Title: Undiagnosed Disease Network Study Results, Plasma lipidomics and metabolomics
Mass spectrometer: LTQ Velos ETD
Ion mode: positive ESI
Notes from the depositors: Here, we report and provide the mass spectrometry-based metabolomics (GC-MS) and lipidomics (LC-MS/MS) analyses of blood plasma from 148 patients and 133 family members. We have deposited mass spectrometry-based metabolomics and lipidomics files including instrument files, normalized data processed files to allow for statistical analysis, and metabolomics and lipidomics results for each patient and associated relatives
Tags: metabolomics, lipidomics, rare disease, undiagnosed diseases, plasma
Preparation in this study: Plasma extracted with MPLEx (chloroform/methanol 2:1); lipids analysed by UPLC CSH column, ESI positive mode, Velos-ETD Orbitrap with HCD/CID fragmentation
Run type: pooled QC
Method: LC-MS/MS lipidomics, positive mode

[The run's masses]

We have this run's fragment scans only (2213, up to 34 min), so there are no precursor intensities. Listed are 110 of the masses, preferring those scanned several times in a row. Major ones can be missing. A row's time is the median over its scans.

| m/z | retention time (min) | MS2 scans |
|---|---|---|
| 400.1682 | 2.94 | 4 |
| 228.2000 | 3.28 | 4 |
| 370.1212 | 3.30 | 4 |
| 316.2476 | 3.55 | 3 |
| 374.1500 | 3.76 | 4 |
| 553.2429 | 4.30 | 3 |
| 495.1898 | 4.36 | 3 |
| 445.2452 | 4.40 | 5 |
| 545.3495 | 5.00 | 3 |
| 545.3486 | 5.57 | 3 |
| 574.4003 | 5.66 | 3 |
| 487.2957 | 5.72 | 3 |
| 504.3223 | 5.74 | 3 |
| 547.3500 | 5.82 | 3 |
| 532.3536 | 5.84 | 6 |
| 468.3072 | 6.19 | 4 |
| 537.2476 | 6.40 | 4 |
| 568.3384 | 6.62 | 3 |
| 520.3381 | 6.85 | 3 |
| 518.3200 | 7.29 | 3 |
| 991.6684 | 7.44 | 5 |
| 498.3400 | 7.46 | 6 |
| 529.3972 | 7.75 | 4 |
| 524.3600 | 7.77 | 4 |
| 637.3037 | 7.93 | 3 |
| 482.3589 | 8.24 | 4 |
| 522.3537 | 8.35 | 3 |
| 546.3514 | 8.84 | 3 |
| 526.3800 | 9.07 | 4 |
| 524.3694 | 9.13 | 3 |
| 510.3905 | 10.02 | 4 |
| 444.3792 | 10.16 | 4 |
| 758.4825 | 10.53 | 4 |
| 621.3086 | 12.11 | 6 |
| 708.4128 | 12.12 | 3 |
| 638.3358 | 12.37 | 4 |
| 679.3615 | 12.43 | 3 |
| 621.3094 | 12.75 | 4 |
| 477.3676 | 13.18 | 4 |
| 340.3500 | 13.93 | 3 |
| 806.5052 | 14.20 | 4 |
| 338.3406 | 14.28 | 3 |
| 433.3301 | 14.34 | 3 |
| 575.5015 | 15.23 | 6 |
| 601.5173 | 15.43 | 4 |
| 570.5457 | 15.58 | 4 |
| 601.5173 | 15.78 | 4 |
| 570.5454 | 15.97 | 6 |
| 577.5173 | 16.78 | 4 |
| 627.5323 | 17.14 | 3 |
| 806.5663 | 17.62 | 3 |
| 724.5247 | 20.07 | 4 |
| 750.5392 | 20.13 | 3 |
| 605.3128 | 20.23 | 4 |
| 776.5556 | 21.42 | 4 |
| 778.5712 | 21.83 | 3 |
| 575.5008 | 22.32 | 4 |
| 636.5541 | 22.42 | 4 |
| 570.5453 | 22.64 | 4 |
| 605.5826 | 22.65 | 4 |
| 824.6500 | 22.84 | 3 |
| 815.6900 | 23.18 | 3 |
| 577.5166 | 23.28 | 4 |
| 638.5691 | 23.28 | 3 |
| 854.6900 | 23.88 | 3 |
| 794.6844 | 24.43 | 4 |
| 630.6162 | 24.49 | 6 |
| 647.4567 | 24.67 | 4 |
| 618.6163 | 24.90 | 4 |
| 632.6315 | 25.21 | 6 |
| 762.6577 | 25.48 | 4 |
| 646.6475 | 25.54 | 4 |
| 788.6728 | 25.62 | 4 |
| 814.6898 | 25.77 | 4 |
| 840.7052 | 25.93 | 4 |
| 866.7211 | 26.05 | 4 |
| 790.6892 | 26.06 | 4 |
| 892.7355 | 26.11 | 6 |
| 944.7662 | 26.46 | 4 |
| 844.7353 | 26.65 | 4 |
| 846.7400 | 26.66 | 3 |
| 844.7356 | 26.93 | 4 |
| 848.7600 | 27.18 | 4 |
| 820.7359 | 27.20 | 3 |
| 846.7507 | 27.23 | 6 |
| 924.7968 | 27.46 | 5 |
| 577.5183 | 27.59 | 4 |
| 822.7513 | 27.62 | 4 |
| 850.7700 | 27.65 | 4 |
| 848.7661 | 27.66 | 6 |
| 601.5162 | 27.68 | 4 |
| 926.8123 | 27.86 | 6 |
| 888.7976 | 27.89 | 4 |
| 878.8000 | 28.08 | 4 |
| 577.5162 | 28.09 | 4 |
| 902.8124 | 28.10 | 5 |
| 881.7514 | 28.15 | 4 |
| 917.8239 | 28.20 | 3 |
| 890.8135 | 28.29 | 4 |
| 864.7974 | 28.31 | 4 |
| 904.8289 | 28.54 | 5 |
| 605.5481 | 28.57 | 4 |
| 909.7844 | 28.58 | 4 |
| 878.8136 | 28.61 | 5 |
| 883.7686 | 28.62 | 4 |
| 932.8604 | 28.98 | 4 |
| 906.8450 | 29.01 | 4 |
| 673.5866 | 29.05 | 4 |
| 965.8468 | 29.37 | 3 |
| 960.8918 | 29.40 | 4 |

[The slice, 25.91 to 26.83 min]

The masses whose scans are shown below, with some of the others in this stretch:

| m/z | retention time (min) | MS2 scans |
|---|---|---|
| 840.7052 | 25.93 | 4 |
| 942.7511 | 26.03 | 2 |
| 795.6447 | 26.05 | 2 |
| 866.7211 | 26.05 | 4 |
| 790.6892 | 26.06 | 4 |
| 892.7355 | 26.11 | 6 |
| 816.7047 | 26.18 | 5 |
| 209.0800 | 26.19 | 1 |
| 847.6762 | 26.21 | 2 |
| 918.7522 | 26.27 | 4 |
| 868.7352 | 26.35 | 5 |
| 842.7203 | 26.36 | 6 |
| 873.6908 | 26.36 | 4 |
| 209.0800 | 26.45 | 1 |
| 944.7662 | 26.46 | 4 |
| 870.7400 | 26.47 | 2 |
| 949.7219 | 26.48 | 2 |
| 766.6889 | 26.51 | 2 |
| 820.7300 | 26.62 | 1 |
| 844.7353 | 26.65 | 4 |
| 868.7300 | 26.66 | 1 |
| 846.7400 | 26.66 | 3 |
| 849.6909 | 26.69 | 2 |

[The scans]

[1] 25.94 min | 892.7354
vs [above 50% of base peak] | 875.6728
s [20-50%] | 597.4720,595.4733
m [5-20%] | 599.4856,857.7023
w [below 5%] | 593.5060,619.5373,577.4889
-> Best ion formula, uncertain: C57H98NO6+. Much of the strong signal is not assigned to this ion.

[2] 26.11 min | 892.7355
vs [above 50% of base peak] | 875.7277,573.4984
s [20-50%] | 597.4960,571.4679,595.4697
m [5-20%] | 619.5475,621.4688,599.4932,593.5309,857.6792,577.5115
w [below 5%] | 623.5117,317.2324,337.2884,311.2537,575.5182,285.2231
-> The ion is C57H98NO6+.

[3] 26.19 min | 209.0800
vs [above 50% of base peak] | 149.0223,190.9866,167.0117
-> C11H13O4+; most likely C11H12O4 as [M+H]+. No structure assigned. Much of the strong signal is not assigned to this ion.

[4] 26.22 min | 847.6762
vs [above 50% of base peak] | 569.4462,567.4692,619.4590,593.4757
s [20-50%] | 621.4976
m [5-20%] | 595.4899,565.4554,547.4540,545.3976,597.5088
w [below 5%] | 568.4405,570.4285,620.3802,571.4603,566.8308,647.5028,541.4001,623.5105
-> The ion is C53H92NaO6+. This scan alone may not settle the call.

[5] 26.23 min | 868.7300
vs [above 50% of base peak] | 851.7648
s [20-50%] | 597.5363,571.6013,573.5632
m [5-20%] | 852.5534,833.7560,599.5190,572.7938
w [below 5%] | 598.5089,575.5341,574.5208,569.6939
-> Best ion formula, uncertain: C55H96NO6+. The selected precursor is its M+2 isotope peak.

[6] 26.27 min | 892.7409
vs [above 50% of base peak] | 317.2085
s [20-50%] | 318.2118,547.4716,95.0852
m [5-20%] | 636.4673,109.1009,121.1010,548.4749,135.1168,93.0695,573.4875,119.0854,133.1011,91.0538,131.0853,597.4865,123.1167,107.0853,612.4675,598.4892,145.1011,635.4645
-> The ion is C57H98NO6+.

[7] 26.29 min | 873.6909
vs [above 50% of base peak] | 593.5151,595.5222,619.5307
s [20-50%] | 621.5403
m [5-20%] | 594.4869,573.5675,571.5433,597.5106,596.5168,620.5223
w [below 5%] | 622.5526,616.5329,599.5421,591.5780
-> C55H94NaO6+; most likely C55H94O6 as [M+Na]+. No structure assigned. Likely class: Glycerolipids. This scan alone may not settle the call.
Annotated peaks:
  593.5151 = C37H69O5+
  619.5307 = C39H71O5+
  621.5403 = C37H74NaO5+

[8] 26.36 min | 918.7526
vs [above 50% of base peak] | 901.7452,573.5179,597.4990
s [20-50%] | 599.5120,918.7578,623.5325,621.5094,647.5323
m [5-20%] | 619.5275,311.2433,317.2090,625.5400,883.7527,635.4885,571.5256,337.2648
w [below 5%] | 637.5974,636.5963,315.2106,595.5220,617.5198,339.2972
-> Best ion formula, uncertain: C59H100NO6+.

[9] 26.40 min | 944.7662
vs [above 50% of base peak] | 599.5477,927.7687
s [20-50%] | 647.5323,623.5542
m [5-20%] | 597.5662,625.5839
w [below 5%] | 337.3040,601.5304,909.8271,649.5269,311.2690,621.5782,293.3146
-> Best ion formula, uncertain: C61H102NO6+.
Annotated peaks:
  601.5304 = C43H69O+
  623.5542 = C46H71+
  927.7687 = C61H101NO5+•

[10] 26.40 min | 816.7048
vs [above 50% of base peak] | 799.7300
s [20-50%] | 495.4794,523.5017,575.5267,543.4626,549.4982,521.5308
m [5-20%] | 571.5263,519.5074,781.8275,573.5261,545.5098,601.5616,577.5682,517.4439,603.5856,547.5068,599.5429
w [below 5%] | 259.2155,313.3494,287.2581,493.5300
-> Best ion formula, uncertain: C51H94NO6+.

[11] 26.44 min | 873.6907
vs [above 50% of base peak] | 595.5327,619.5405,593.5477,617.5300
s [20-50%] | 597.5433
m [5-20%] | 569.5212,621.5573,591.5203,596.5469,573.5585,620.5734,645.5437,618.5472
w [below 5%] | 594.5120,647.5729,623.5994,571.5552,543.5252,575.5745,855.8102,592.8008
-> The ion is C55H94NaO6+. Likely class: Glycerolipids. This scan alone may not settle the call.
Annotated peaks:
  597.5433 = C37H73O5+
  617.5300 = C43H69O2+
  619.5405 = C41H72NaO2+

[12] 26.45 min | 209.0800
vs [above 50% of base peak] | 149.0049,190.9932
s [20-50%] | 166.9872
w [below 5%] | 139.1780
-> Best ion formula, uncertain: C11H13O4+. This scan alone may not settle the call. Much of the strong signal is not assigned to this ion.

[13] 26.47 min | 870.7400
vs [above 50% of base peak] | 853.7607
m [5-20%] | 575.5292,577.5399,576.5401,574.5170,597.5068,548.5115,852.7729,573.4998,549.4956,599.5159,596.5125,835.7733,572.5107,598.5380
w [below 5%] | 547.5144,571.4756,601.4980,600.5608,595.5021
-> Best ion formula, uncertain: C55H98NO6+. The selected precursor is its M+2 isotope peak.

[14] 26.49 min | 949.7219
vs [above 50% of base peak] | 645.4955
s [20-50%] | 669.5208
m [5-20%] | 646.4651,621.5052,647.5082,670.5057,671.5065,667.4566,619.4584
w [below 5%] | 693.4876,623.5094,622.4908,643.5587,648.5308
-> The ion is C61H98NaO6+. This scan alone may not settle the call.

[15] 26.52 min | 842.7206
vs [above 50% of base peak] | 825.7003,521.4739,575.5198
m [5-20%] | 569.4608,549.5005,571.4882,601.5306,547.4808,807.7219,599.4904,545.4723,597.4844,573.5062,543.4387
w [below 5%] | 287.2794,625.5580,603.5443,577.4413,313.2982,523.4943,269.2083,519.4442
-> Best ion formula, uncertain: C53H96NO6+.

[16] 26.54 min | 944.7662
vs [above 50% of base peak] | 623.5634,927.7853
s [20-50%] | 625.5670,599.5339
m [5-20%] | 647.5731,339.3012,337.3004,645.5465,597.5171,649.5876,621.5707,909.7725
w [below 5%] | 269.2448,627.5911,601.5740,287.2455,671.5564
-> Best ion formula, uncertain: C61H102NO6+.
Annotated peaks:
  623.5634 = C42H73NO2+•
  625.5670 = C46H73+
  647.5731 = C45H75O2+
  649.5876 = C45H77O2+

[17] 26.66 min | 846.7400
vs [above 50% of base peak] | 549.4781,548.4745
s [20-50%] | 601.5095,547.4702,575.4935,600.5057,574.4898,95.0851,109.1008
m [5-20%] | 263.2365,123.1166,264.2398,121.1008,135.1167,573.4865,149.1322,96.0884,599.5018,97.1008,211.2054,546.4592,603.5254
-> Best ion formula, uncertain: C53H98NO6+. The selected precursor is its M+2 isotope peak.

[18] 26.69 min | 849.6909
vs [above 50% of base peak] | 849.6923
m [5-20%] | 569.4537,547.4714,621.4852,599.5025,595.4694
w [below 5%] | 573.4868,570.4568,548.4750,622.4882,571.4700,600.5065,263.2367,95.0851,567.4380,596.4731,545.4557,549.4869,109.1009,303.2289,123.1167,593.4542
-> Best ion formula, uncertain: C53H94NaO6+.
Annotated peaks:
  95.0851 = C7H11+
  109.1009 = C8H13+
  123.1167 = C9H15+
  263.2367 = C18H31O+
  303.2289 = C18H32NaO2+
  545.4557 = C35H61O4+
  547.4714 = C35H63O4+
  549.4869 = C35H65O4+
  573.4868 = C37H65O4+
  593.4542 = C37H62NaO4+
  599.5025 = C39H67O4+
  621.4852 = C39H66NaO4+
  849.6923 = C53H94NaO6+ (precursor)

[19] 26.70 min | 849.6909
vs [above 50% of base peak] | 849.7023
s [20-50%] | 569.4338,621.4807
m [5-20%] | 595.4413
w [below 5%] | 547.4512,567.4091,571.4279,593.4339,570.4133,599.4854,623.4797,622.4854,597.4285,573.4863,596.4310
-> The ion is C53H94NaO6+. This scan alone may not settle the call.

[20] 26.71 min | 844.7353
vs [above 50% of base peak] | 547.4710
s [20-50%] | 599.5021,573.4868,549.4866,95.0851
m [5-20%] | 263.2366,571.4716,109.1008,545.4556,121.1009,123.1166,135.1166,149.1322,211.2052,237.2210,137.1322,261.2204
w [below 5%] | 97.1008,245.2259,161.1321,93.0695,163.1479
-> [M+NH4]+ of TG 50:4, C53H94O6 (rule-based lipid annotation). Only the total of carbons and double bonds is known.
Annotated peaks:
  93.0695 = C7H9+
  95.0851 = C7H11+
  97.1008 = C7H13+
  109.1008 = C8H13+
  121.1009 = C9H13+
  123.1166 = C9H15+
  135.1166 = C10H15+
  137.1322 = C10H17+
  149.1322 = C11H17+
  161.1321 = C12H17+
  163.1479 = C12H19+
  211.2052 = C14H27O+
  237.2210 = C16H29O+
  245.2259 = C18H29+
  261.2204 = C18H29O+
  263.2366 = C18H31O+
  545.4556 = C35H61O4+
  547.4710 = C35H63O4+
  549.4866 = C35H65O4+
  571.4716 = C37H63O4+
  573.4868 = C37H65O4+
  599.5021 = C39H67O4+

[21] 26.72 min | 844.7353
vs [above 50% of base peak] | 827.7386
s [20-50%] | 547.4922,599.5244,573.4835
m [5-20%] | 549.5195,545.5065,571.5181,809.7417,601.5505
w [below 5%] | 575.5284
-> The ion is C53H98NO6+. This scan alone may not settle the call.

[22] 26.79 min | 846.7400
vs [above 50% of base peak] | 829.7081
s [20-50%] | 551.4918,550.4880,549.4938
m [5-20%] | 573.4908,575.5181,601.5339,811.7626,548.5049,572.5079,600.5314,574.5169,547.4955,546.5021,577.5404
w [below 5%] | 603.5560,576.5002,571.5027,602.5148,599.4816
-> Best ion formula, uncertain: C53H98NO6+. The selected precursor is its M+2 isotope peak.

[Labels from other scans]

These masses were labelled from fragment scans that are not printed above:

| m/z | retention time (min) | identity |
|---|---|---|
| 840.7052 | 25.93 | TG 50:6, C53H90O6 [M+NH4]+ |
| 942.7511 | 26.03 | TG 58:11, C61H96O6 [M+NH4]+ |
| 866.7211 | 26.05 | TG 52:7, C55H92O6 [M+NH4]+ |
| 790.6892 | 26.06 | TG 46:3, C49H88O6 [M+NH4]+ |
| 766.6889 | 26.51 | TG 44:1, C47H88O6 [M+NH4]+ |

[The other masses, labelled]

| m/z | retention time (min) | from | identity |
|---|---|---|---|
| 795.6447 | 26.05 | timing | probably [M+Na]+ of the molecule that gives 790.6892 (TG 46:3) |
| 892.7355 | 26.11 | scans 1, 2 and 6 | tentatively C57H98NO6+ (the spectrum may be mixed) |
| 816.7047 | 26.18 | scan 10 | tentatively C51H94NO6+ |
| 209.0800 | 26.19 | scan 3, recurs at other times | probably C11H12O4 [M+H]+ (the spectrum may be mixed) (perhaps background, or a peak's tail) |
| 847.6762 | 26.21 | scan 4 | probably C53H92NaO6+ |
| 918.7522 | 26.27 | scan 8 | tentatively C59H100NO6+ |
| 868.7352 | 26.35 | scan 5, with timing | probably [M+NH4]+ of the molecule that gives 873.6908 (C55H94O6) |
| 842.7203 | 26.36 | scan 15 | tentatively C53H96NO6+ |
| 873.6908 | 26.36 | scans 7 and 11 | probably C55H94O6 [M+Na]+ |
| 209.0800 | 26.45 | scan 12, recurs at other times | tentatively C11H13O4+ (the spectrum may be mixed) (perhaps background, or a peak's tail) |
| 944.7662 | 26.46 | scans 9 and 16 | tentatively C61H102NO6+ |
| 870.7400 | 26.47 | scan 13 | perhaps an isotope peak of C55H98NO6+ |
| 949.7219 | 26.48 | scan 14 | probably C61H98NaO6+ |
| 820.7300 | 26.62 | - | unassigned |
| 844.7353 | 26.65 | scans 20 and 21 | TG 50:4, C53H94O6 [M+NH4]+ |
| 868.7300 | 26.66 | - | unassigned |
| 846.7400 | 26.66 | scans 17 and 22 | perhaps an isotope peak of C53H98NO6+ |
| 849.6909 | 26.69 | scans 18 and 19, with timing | probably [M+Na]+ of the molecule that gives 844.7353 (TG 50:4) |

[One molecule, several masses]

- At 26.06 min, 2 masses probably come from one molecule, TG 46:3 (C49H88O6): 790.6892 [M+NH4]+ and 795.6447 [M+Na]+.
- At 26.36 min, 2 masses probably come from one molecule, C55H94O6: 873.6908 [M+Na]+ and 868.7352 [M+NH4]+.
- At 26.65 min, 2 masses probably come from one molecule, TG 50:4 (C53H94O6): 844.7353 [M+NH4]+ and 849.6909 [M+Na]+.